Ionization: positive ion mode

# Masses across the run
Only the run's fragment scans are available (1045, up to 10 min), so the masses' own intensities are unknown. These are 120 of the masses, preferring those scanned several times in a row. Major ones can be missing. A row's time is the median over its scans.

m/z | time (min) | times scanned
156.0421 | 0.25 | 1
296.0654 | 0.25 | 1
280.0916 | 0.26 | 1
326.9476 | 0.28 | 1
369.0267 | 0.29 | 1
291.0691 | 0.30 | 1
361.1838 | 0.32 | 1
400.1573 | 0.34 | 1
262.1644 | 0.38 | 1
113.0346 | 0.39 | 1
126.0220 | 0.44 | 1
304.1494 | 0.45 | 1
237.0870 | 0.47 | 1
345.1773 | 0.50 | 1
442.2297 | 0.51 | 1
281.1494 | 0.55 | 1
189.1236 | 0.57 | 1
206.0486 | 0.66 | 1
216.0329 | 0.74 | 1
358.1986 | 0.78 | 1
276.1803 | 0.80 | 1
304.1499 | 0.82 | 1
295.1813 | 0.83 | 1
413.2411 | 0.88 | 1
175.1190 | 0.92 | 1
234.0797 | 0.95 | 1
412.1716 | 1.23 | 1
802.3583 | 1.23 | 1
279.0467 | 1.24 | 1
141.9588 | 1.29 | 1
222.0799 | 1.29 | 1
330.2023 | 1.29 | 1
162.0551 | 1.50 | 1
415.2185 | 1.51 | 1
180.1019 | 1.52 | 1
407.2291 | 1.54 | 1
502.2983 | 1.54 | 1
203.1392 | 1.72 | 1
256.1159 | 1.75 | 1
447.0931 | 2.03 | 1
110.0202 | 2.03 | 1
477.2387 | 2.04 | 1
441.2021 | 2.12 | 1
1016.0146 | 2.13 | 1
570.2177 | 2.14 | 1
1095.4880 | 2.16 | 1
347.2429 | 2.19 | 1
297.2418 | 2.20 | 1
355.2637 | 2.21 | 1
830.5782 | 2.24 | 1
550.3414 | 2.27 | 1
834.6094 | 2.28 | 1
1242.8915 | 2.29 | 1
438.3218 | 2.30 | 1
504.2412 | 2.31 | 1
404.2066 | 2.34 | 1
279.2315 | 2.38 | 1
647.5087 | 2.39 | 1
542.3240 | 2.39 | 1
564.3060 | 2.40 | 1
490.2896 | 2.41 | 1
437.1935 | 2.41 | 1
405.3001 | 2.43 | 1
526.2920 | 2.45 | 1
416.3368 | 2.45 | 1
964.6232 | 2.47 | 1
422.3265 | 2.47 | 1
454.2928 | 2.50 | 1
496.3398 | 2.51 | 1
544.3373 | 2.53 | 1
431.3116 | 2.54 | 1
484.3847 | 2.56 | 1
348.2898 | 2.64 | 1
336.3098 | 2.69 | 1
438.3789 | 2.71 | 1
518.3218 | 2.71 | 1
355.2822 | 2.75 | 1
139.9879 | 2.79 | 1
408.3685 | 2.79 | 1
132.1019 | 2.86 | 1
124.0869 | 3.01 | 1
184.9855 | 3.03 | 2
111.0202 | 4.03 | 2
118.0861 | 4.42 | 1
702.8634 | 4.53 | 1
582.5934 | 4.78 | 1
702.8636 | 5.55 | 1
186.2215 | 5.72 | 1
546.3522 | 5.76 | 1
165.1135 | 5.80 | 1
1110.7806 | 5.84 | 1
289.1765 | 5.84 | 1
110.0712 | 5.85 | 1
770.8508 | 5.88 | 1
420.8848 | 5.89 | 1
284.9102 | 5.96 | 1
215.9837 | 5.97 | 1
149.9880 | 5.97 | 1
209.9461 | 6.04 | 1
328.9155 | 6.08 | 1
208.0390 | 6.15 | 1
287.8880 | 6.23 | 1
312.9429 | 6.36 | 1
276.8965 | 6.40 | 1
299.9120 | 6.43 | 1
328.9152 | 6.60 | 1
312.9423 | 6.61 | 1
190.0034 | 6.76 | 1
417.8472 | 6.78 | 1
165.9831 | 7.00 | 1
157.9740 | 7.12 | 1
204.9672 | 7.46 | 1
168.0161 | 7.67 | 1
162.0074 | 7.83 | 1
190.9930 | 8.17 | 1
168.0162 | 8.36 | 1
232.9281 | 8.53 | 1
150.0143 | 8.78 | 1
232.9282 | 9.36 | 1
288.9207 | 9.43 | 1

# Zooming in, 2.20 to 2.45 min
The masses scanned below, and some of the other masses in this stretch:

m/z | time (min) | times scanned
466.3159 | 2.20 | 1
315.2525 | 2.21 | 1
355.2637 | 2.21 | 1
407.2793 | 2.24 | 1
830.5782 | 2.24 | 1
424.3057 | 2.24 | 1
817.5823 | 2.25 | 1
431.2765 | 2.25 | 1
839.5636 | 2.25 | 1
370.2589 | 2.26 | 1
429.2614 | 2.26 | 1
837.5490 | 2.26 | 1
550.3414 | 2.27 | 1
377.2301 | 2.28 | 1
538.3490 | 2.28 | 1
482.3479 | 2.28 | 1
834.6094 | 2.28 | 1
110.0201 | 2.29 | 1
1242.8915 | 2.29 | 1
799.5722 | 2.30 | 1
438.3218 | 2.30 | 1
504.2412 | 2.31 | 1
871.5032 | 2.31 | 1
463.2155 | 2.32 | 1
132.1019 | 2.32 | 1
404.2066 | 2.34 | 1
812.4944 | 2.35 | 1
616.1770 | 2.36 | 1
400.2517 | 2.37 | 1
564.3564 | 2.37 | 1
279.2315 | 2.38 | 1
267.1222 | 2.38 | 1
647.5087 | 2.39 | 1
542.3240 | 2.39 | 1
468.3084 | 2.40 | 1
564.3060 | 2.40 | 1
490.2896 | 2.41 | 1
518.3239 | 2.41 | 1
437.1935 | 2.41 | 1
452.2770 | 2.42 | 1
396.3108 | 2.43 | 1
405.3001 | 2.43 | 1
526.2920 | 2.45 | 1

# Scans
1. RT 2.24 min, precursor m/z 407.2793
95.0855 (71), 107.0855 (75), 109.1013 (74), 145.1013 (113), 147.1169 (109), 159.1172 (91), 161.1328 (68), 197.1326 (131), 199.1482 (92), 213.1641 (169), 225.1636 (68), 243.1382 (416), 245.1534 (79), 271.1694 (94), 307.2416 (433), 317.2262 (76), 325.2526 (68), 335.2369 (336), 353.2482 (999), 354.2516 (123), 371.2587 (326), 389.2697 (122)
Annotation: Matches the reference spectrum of 3-alpha-7-beta-12-keto. Formula C24H38O5, ion [M+H]+, structure CC(CCC(=O)O)C1CCC2C3C(O)CC4CC(O)CCC4(C)C3CC(=O)C12C. Belongs to Steroids and steroid derivatives.
Peak formulas, by exact mass:
  389.2697 C24H37O4+ (loss of H2O)
  371.2587 C24H35O3+ (loss of 2 H2O)
  353.2482 C24H33O2+ (loss of 3 H2O)
  335.2369 C24H31O+
  325.2526 C23H33O+
  317.2262 C24H29+
  307.2416 C23H31+
  245.1534 C16H21O2+
  213.1641 C16H21+
  199.1482 C15H19+
  197.1326 C15H17+
  161.1328 C12H17+
  159.1172 C12H15+
  147.1169 C11H15+
  145.1013 C11H13+
  109.1013 C8H13+
  107.0855 C8H11+
  95.0855 C7H11+

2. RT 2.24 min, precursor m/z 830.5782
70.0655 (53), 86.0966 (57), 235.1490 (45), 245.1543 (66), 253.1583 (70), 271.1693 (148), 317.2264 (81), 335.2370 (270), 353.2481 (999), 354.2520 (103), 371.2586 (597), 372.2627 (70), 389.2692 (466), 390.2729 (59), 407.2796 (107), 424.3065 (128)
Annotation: Comes out with scan 1, and the two masses fit one molecule, C24H38O5, as [M+H]+ there and [2M+NH4]+ here. Going by this scan only: [2M+NH4]+ of C24H38O5; a weak lead is CC(CCC(=O)O)C1CCC2C3C(=O)C(O)C4CC(O)CCC4(C)C3CCC12C or something close to it. (p = 0.67). Likely class: Steroids and steroid derivatives. This ion alone may not settle the call.
Peak formulas, by exact mass:
  424.3065 C24H42NO5+
  407.2796 C24H39O5+
  389.2692 C24H37O4+
  371.2586 C24H35O3+
  353.2481 C24H33O2+
  335.2370 C24H31O+
  317.2264 C24H29+
  271.1693 C18H23O2+
  253.1583 C18H21O+
  245.1543 C16H21O2+
  235.1490 C18H19+
  86.0966 C5H12N+
  70.0655 C4H8N+

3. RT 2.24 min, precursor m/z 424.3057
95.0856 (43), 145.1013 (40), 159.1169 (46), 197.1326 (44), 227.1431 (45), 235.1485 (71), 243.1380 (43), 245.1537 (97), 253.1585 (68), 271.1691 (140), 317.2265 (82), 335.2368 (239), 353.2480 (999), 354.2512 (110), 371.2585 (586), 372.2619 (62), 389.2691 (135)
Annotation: Elutes with scan 1, and the two masses fit one molecule, C24H38O5, as [M+H]+ there and [M+NH4]+ here. Without that clue: Tentatively 7-Ketodeoxycholic acid, CC(CCC(=O)O)C1CCC2C3C(=O)CC4CC(O)CCC4(C)C3CC(O)C12C (C24H38O5, [M+NH4]+). (p = 0.66). Likely class: Steroids and steroid derivatives.
Peak formulas, by exact mass:
  389.2691 C24H37O4+ (loss of H2O + NH3)
  371.2585 C24H35O3+ (loss of 2 H2O + NH3)
  353.2480 C24H33O2+
  335.2368 C24H31O+
  227.1431 C16H19O+
  197.1326 C15H17+
  159.1169 C12H15+
  145.1013 C11H13+
  95.0856 C7H11+
Possible structures for C24H38O5 [M+NH4]+ (probability):
  0.66 7-Ketodeoxycholic acid, CC(CCC(=O)O)C1CCC2C3C(=O)CC4CC(O)CCC4(C)C3CC(O)C12C
  0.34 something else

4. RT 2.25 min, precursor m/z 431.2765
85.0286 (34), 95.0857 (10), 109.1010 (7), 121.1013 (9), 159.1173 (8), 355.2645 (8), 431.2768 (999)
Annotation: Tentatively Muricholic acid, CC(CCC(=O)O)C1CCC2C3C(O)C(O)C4CC(O)CCC4(C)C3CCC12C (C24H40O5, [M+Na]+). (p = 0.61). Likely class: Steroids and steroid derivatives. This ion alone may not settle the call.
Peak formulas, by exact mass:
  431.2768 precursor
  355.2645 C24H35O2+
  159.1173 C12H15+
  121.1013 C9H13+
  109.1010 C8H13+
  95.0857 C7H11+
  85.0286 C4H5O2+

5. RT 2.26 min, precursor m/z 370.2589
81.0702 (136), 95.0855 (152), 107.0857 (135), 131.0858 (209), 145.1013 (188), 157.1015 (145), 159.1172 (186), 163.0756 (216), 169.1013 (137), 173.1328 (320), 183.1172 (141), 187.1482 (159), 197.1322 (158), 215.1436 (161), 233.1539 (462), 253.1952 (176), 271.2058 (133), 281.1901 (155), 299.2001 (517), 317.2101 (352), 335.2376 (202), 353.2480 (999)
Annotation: Ion formula C20H36NO5+; adduct and structure open. (p = 1.00).
Peak formulas, by exact mass:
  299.2001 C20H27O2+
  281.1901 C20H25O+
  271.2058 C19H27O+
  253.1952 C19H25+
  197.1322 C15H17+
  187.1482 C14H19+
  183.1172 C14H15+
  173.1328 C13H17+
  169.1013 C13H13+
  163.0756 C10H11O2+
  159.1172 C12H15+
  157.1015 C12H13+
  145.1013 C11H13+
  131.0858 C10H11+
  107.0857 C8H11+
  95.0855 C7H11+
  81.0702 C6H9+

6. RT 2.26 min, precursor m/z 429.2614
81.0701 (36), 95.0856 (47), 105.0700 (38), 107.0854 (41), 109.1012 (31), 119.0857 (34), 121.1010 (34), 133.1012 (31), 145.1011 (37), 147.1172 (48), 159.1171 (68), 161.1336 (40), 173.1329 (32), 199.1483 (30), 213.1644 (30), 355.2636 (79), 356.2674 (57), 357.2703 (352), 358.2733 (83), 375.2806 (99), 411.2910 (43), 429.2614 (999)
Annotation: Comes out with scan 1, and together they fit one molecule, C24H38O5, as [M+H]+ there and [M+Na]+ here. So this ion is probably C24H38NaO5+.

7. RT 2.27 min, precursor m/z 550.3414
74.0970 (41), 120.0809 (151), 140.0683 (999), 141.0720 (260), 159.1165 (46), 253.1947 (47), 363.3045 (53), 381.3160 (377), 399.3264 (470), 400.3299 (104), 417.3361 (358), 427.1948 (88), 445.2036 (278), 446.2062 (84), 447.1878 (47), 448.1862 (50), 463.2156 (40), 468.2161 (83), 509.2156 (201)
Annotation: Best ion formula, uncertain: C27H52NO8S+.

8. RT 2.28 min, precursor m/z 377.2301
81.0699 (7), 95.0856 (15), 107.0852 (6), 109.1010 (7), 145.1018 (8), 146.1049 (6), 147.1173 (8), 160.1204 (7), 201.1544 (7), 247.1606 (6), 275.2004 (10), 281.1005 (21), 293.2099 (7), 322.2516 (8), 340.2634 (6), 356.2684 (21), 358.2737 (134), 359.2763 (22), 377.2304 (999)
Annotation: Best ion formula, uncertain: C20H34NaO5+. This ion alone may not settle the call.

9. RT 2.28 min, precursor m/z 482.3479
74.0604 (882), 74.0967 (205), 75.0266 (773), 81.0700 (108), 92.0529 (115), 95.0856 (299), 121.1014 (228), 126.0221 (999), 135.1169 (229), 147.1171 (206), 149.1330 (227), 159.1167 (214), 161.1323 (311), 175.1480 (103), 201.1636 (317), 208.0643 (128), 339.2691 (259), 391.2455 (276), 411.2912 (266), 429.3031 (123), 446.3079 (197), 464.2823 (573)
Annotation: Best ion formula, uncertain: C27H48NO6+. This ion alone may not settle the call. (p = 0.68).
Peak formulas, by exact mass:
  411.2912 C27H39O3+
  339.2691 C24H35O+
  201.1636 C15H21+
  175.1480 C13H19+
  161.1323 C12H17+
  159.1167 C12H15+
  149.1330 C11H17+
  147.1171 C11H15+
  135.1169 C10H15+
  121.1014 C9H13+
  95.0856 C7H11+
  81.0700 C6H9+
  74.0967 C4H12N+
  74.0604 C3H8NO+

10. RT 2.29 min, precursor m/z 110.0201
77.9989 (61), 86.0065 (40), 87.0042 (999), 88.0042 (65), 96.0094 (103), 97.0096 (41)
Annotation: Likely inorganic or metal-containing ion. A better scan would help confirm this. (p = 0.90)

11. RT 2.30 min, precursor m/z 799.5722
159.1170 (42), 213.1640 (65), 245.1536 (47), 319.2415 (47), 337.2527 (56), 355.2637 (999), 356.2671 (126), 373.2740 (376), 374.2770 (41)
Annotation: Best ion formula, uncertain: C48H79O9+. This ion alone may not settle the call. (p = 0.90).
Peak formulas, by exact mass:
  373.2740 C24H37O3+
  355.2637 C24H35O2+
  337.2527 C24H33O+
  319.2415 C24H31+
  245.1536 C16H21O2+
  213.1640 C16H21+
  159.1170 C12H15+

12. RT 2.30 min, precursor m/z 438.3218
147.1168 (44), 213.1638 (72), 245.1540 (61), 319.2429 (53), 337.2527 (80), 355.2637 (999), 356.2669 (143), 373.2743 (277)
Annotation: Best ion formula, uncertain: C25H44NO5+. (p = 0.59).
Peak formulas, by exact mass:
  373.2743 C24H37O3+
  355.2637 C24H35O2+
  337.2527 C24H33O+
  319.2429 C24H31+
  213.1638 C16H21+
  147.1168 C11H15+

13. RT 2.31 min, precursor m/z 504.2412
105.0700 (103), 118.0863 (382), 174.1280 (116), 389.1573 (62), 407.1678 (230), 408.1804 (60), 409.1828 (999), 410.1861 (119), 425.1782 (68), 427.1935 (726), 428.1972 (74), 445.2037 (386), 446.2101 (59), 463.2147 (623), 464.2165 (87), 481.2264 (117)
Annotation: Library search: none. Tentative formulas, best first: C27H38NO6S+, score 0.65. Under C27H38NO6S+: fragments: 463.2147 C25H35O6S+, 445.2037 C25H33O5S+, 427.1935 C25H31O4S+, 425.1782 C25H29O4S+, 409.1828 C25H29O3S+, 408.1804 C24H26NO5+, 407.1678 C25H27O3S+, 389.1573 C25H25O2S+, 174.1280 C12H16N+, 118.0863 C5H12NO2+, 105.0700 C8H9+.

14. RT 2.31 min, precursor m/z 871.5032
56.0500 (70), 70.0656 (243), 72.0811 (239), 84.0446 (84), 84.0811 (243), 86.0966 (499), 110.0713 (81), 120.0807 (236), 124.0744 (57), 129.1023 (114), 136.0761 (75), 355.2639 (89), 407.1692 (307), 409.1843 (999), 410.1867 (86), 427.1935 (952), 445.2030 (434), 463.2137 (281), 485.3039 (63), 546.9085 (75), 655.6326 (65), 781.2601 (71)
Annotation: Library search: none. No formula scored well. Low-mass fragments fit 136.0761 C8H10NO+, 129.1023 C6H13N2O+, 120.0807 C8H10N+, 110.0713 C5H8N3+, 86.0966 C5H12N+, 84.0811 C5H10N+, 84.0446 C4H6NO+, 72.0811 C4H10N+, 70.0656 C4H8N+, 56.0500 C3H6N+. Possible markers: 120.0807 (phenylalanine immonium), 86.0966 (leucine or isoleucine immonium), 84.0811 (lysine or pipecolate immonium).

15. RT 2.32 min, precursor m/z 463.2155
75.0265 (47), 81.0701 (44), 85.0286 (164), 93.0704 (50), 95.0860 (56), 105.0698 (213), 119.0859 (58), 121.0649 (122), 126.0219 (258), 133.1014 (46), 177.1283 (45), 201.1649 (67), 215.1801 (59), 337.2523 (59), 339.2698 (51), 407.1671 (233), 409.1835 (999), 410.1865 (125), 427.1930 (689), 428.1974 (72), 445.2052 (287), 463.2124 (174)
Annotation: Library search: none. No formula scored well. Losses from the precursor: H2O to 445.2052, 3 H2O to 409.1835. Low-mass fragments fit 121.0649 C8H9O+, 119.0859 C9H11+, 105.0698 C8H9+, 95.0860 C7H11+, 93.0704 C7H9+, 85.0286 C4H5O2+.

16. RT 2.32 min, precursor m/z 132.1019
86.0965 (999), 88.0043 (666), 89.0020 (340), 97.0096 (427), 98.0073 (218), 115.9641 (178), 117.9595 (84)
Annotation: [M+H]+ of C6H13NO2; a weak lead is Leucine, CC(C)CC(N)C(=O)O or something close to it. Much of the strong signal is not assigned to this ion.

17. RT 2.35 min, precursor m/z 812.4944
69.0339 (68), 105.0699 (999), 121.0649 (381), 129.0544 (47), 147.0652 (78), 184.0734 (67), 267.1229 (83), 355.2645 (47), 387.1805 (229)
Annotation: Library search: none. No formula scored well. Low-mass fragments fit 147.0652 C6H11O4+, 121.0649 C8H9O+, 105.0699 C8H9+, 69.0339 C4H5O+.

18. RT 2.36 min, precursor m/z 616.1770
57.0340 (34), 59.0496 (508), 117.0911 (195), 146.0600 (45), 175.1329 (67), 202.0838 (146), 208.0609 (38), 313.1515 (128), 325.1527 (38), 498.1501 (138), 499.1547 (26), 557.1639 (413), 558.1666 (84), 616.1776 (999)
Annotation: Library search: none. Tentative formulas, best first: C28H30N3O13+, score 0.17. Low-mass fragments fit 117.0911 C6H13O2+, 59.0496 C3H7O+, 57.0340 C3H5O+.

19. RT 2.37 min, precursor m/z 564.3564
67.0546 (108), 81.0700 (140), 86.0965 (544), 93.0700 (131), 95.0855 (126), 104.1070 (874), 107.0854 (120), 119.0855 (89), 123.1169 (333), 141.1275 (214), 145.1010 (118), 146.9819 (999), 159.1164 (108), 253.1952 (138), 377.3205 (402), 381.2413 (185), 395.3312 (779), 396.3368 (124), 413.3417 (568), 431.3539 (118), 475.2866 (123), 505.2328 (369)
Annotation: Ion formula C28H54NO8S+; adduct and structure open.

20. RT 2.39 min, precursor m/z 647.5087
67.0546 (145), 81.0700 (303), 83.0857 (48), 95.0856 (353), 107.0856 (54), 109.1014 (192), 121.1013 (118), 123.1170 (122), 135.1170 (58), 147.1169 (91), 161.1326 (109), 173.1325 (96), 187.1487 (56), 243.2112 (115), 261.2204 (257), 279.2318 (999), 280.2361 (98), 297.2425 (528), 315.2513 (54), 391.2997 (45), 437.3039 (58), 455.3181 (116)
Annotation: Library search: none. No formula scored well. Low-mass fragments fit 173.1325 C13H17+, 161.1326 C12H17+, 147.1169 C11H15+, 135.1170 C10H15+, 123.1170 C9H15+, 121.1013 C9H13+, 109.1014 C8H13+, 107.0856 C8H11+, 95.0856 C7H11+, 81.0700 C6H9+, 67.0546 C5H7+.

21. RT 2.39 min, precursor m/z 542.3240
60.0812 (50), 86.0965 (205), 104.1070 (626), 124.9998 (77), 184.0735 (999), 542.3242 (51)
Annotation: lysophosphatidylcholine; LPC 20:5; C28H48NO7P; [M+H]+. The chain is known only by its carbons and double bonds.
Peak formulas, by exact mass:
  542.3242 precursor
  184.0735 C5H15NO4P+
  124.9998 C2H6O4P+
  104.1070 C5H14NO+
  86.0965 C5H12N+
  60.0812 C3H10N+

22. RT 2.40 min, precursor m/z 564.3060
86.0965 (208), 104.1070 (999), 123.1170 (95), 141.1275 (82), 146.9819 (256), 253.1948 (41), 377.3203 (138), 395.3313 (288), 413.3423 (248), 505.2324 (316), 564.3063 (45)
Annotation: Comes out with scan 21, and together they fit one molecule, C28H48NO7P, as [M+H]+ there and [M+Na]+ here. A weak lead: LPC 20:5, C28H48NO7P, [M+Na]+. (p = 0.62).
Peak formulas, by exact mass:
  564.3063 precursor
  505.2324 C25H39NaO7P+ (loss of C3H9N)
  253.1948 C19H25+
  146.9819 C2H5NaO4P+
  141.1275 C9H17O+
  123.1170 C9H15+
  104.1070 C5H14NO+
  86.0965 C5H12N+

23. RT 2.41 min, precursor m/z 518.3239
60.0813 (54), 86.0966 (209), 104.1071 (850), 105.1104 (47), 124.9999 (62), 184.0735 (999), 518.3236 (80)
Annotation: Likely formula C26H48NO7P ([M+H]+, ion C26H49NO7P+). (p = 0.90). Likely class: Glycerophospholipids.
Peak formulas, by exact mass:
  518.3236 precursor
  184.0735 C5H15NO4P+
  124.9999 C2H6O4P+
  104.1071 C5H14NO+
  86.0966 C5H12N+
  60.0813 C3H10N+

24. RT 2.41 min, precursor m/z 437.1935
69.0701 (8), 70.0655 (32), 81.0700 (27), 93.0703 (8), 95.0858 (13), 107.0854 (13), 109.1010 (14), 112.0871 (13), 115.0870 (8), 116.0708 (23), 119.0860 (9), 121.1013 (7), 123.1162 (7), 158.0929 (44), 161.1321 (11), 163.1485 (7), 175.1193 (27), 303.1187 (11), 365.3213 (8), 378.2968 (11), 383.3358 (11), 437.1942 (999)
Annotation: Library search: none. Tentative formulas, best first: C22H25N6O4+, score 0.19. Low-mass fragments fit 163.1485 C12H19+, 161.1321 C12H17+, 158.0929 C6H12N3O2+, 121.1013 C9H13+, 119.0860 C9H11+, 116.0708 C5H10NO2+, 115.0870 C5H11N2O+, 112.0871 C5H10N3+, 109.1010 C8H13+, 107.0854 C8H11+, 95.0858 C7H11+, 93.0703 C7H9+, 81.0700 C6H9+, 70.0655 C4H8N+, 69.0701 C5H9+. Possible markers: 70.0655 (proline immonium).

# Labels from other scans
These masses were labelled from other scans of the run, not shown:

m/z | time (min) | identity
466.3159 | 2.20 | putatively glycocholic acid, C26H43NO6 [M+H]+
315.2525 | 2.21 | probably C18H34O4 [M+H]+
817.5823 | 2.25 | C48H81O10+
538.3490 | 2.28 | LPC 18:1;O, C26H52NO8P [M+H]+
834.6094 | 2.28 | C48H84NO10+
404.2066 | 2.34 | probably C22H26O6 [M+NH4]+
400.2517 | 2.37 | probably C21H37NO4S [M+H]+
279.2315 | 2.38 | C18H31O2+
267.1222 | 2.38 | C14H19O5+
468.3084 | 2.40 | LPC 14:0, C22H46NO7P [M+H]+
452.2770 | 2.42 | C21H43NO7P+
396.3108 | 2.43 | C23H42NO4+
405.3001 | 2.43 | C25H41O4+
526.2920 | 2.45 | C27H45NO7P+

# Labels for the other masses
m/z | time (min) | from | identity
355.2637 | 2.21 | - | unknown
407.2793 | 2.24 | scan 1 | putatively 3-alpha-7-beta-12-keto, C24H38O5 [M+H]+
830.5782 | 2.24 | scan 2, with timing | tentatively CC(CCC(=O)O)C1CCC2C3C(=O)C(O)C4CC(O)CCC4(C)C3CCC12C or an isomer, C24H38O5 [2M+NH4]+, though it may just be [2M+NH4]+ of the molecule that gives 407.2793 (putatively 3-alpha-7-beta-12-keto)
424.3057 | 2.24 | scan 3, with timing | tentatively 7-Ketodeoxycholic acid, C24H38O5 [M+NH4]+, though it may just be [M+NH4]+ of the molecule that gives 407.2793 (putatively 3-alpha-7-beta-12-keto)
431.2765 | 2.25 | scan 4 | tentatively Muricholic acid, C24H40O5 [M+Na]+
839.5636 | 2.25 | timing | probably [2M+Na]+ of the molecule that gives 431.2765 (tentatively Muricholic acid)
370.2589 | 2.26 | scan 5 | C20H36NO5+
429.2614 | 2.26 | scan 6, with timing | probably [M+Na]+ of the molecule that gives 407.2793 (putatively 3-alpha-7-beta-12-keto)
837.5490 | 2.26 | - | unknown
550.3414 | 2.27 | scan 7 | tentatively C27H52NO8S+
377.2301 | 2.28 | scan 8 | tentatively C20H34NaO5+
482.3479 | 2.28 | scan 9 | tentatively C27H48NO6+
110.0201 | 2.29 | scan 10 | probably an inorganic or metal-containing ion
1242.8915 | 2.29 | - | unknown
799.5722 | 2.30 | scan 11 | tentatively C48H79O9+
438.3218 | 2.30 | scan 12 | tentatively C25H44NO5+
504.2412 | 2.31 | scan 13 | unknown
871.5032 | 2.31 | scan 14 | unknown
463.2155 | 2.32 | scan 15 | unknown
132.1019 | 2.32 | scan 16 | tentatively Leucine or an isomer, C6H13NO2 [M+H]+ (the spectrum may be mixed)
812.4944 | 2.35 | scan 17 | unknown
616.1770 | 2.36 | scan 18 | unknown
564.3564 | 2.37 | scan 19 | probably C28H54NO8S+
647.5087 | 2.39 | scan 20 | unknown
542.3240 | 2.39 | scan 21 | LPC 20:5, C28H48NO7P [M+H]+
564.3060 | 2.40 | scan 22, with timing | probably [M+Na]+ of the molecule that gives 542.3240 (LPC 20:5)
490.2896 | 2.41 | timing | probably [M+Na]+ of the molecule that gives 468.3084 (LPC 14:0)
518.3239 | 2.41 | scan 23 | probably C26H48NO7P [M+H]+
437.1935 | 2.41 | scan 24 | unknown

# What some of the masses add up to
- At 2.24 min, 2 masses probably come from one molecule, putatively 3-alpha-7-beta-12-keto (C24H38O5): 407.2793 [M+H]+ and 429.2614 [M+Na]+.
- At 2.25 min, 2 masses probably come from one molecule, tentatively Muricholic acid (C24H40O5): 431.2765 [M+Na]+ and 839.5636 [2M+Na]+.
- At 2.39 min, 2 masses probably come from one molecule, LPC 20:5 (C28H48NO7P): 542.3240 [M+H]+ and 564.3060 [M+Na]+.
- At 2.40 min, 2 masses probably come from one molecule, LPC 14:0 (C22H46NO7P): 468.3084 [M+H]+ and 490.2896 [M+Na]+.